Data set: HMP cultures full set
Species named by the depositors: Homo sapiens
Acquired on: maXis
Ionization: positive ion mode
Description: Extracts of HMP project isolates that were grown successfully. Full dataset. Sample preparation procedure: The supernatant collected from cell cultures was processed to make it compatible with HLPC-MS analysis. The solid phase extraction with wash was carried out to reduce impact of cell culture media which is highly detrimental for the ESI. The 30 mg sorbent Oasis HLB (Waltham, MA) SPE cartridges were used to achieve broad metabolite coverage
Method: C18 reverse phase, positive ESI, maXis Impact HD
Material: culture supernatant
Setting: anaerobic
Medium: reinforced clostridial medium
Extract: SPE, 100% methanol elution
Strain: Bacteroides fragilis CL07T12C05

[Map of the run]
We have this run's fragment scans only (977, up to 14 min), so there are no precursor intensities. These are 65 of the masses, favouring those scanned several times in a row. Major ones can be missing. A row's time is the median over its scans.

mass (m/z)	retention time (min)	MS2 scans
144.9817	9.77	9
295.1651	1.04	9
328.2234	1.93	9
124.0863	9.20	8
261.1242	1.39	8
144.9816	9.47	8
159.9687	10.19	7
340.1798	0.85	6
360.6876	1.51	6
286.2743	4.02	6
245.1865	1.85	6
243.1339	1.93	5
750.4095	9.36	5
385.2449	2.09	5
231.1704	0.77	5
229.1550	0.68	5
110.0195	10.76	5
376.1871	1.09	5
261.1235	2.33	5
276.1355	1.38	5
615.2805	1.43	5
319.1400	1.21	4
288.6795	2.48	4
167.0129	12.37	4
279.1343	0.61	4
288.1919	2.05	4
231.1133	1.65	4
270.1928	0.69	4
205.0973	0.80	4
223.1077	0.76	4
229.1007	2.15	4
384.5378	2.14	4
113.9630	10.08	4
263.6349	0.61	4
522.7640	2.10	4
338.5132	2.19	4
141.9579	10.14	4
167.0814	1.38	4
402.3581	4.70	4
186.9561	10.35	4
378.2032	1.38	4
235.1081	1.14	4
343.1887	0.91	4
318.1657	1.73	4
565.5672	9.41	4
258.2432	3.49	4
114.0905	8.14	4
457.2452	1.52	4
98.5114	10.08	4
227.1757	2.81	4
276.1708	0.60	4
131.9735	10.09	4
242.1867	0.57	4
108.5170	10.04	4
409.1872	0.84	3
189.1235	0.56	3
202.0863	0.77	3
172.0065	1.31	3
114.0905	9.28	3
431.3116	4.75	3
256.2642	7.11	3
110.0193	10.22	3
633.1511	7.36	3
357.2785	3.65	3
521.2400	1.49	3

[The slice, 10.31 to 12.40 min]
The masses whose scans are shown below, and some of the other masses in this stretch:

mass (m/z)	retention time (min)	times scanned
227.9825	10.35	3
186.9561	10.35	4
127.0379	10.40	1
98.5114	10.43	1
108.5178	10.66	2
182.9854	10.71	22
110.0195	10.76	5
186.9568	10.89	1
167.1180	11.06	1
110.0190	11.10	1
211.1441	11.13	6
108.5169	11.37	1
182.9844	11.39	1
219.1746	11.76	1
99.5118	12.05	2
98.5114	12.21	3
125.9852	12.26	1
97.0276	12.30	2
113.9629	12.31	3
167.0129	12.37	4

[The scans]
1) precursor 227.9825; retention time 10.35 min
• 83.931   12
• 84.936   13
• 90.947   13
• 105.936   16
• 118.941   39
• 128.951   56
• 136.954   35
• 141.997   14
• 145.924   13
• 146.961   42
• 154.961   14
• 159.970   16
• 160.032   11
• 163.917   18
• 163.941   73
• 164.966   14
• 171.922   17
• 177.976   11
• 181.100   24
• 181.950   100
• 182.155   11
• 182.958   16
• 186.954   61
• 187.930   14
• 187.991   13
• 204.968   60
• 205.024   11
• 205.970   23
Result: Reads as inorganic or metal-containing ion. This scan alone may not settle the call. Confidence 0.78.

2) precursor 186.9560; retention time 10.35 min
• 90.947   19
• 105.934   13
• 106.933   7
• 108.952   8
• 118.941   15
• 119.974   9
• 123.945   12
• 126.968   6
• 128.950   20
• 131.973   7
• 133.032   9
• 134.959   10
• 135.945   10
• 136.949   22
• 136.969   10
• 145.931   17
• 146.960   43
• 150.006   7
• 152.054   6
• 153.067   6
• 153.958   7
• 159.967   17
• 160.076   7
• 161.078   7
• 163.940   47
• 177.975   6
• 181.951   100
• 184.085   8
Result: Reads as inorganic or metal-containing ion. Confidence 0.80.

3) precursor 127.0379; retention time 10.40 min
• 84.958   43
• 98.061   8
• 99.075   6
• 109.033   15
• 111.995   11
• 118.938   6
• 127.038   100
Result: Ion formula probably C6H7O3+. This scan alone may not settle the call.

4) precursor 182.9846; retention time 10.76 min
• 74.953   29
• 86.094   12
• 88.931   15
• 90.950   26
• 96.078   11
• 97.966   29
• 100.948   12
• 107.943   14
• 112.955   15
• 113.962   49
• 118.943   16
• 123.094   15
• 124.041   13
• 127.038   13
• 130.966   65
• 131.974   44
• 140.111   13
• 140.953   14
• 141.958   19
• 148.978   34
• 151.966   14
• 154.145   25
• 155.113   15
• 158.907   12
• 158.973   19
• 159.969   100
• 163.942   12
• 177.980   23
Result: Reads as inorganic or metal-containing ion. This scan alone may not settle the call. Confidence 0.78.

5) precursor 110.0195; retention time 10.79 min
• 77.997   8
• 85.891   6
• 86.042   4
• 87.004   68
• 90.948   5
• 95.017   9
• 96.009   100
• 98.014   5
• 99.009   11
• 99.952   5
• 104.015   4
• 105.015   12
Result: Reads as inorganic or metal-containing ion. This scan alone may not settle the call. Confidence 0.89.

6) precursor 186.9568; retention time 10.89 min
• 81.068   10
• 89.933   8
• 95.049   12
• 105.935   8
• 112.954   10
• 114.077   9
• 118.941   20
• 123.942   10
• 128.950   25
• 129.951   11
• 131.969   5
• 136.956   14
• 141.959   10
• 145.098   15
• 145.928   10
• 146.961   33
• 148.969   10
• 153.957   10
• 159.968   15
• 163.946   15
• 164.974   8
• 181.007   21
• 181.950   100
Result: Reads as inorganic or metal-containing ion. This scan alone may not settle the call. Confidence 0.77.

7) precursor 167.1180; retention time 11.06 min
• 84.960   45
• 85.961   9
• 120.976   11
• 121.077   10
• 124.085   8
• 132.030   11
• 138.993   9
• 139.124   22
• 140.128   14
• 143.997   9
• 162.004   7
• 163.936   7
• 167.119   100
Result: Ion formula probably C9H15N2O+. This scan alone may not settle the call.

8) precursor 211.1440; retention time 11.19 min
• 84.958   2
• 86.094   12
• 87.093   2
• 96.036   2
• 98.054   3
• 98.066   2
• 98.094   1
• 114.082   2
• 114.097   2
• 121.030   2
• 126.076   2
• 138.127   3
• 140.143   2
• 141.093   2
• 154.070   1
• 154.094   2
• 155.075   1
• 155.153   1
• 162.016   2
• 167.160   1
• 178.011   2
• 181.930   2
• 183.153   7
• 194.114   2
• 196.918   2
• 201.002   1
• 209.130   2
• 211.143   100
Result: Ion C11H19N2O2+, likely [M+H]+ of C11H18N2O2; structure open.

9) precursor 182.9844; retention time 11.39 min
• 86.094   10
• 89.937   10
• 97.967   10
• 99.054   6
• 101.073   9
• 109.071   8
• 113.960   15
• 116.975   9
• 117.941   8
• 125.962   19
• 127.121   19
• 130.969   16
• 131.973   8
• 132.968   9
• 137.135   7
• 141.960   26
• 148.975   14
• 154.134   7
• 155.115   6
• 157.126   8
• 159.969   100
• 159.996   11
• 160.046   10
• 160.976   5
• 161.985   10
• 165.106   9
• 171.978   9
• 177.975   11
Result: Reads as inorganic or metal-containing ion. This scan alone may not settle the call. Confidence 0.73.

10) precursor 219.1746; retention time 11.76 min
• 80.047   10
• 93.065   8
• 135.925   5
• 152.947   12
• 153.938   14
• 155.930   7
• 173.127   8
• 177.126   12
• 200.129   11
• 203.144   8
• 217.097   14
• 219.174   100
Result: Ion formula probably C15H23O+. This spectrum alone may not be enough to confirm it.

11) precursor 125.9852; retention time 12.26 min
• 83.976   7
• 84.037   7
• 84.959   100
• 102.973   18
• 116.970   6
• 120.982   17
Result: Reads as calcium adduct ion (CaC3H4NO2+). Confidence 0.65.

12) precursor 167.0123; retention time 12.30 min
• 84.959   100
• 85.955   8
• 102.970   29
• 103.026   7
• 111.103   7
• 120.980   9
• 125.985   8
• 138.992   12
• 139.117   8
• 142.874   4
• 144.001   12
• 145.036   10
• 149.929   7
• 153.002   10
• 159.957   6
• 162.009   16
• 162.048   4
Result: Reads as inorganic or metal-containing ion. This scan alone may not settle the call. Confidence 0.77.

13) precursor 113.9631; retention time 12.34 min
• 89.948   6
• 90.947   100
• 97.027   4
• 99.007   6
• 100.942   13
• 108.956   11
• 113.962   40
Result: Reads as inorganic or metal-containing ion. Confidence 0.80.

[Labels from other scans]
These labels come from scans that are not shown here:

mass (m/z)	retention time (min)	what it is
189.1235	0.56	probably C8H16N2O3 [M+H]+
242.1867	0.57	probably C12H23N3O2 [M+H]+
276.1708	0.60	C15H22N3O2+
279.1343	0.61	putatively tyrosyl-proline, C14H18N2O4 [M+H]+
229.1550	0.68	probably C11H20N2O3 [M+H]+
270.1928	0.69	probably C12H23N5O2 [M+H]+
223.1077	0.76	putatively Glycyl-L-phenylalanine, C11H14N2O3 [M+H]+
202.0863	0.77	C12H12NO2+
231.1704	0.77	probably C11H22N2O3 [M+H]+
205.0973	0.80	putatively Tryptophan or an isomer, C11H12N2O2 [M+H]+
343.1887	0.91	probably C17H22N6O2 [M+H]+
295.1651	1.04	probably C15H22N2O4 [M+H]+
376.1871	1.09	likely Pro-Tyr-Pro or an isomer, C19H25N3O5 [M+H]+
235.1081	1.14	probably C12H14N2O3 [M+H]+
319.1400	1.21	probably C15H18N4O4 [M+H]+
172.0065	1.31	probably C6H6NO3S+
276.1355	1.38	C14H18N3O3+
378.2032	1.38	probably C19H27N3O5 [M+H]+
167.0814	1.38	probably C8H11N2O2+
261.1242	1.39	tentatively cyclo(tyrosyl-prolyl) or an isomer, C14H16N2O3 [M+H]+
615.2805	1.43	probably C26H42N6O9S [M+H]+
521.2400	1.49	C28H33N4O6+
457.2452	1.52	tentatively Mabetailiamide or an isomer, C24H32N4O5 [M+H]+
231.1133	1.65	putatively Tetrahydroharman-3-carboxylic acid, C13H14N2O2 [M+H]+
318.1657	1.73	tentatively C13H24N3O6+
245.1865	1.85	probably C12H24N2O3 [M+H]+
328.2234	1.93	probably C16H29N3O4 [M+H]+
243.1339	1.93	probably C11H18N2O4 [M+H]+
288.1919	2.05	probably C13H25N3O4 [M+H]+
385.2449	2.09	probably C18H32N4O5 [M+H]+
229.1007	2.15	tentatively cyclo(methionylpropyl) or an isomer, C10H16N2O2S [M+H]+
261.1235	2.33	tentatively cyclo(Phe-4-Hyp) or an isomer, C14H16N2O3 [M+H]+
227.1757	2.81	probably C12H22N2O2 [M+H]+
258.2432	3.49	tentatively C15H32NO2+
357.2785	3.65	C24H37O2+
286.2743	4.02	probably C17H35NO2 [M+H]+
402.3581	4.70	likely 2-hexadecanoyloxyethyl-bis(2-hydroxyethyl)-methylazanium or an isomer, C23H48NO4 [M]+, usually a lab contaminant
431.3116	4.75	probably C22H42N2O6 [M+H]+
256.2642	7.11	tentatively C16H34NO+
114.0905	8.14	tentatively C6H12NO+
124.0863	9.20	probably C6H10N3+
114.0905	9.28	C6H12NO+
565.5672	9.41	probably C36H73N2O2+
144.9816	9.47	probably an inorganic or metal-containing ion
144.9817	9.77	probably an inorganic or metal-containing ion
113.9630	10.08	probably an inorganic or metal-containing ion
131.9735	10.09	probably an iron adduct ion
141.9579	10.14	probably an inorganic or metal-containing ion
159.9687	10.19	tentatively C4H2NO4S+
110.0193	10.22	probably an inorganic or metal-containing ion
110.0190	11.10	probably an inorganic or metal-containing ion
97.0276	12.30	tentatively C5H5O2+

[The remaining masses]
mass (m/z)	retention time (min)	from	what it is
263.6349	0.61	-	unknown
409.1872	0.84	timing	probably [2M+H]+ of the molecule that gives 205.0973 (putatively Tryptophan or an isomer)
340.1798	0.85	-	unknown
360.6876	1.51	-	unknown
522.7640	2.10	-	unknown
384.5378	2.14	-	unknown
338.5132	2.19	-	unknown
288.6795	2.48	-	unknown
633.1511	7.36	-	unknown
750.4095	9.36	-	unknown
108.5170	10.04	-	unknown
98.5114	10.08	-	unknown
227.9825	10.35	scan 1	probably an inorganic or metal-containing ion
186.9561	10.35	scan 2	probably an inorganic or metal-containing ion
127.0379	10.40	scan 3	tentatively C6H7O3+
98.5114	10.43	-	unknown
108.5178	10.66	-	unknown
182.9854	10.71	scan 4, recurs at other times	probably an inorganic or metal-containing ion (perhaps background, or a peak's tail)
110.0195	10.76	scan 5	probably an inorganic or metal-containing ion
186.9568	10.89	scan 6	probably an inorganic or metal-containing ion
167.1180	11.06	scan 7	tentatively C9H15N2O+
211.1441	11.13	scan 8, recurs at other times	probably C11H18N2O2 [M+H]+ (perhaps background, or a peak's tail)
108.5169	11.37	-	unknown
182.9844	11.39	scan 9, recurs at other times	probably an inorganic or metal-containing ion (perhaps background, or a peak's tail)
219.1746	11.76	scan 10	tentatively C15H23O+
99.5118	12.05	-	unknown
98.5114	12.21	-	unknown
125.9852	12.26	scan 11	probably a calcium adduct ion
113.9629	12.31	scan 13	probably an inorganic or metal-containing ion
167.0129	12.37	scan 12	probably an inorganic or metal-containing ion

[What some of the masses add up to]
- At 0.80 min, 2 masses probably come from one molecule, putatively Tryptophan or an isomer (C11H12N2O2): 205.0973 [M+H]+ and 409.1872 [2M+H]+.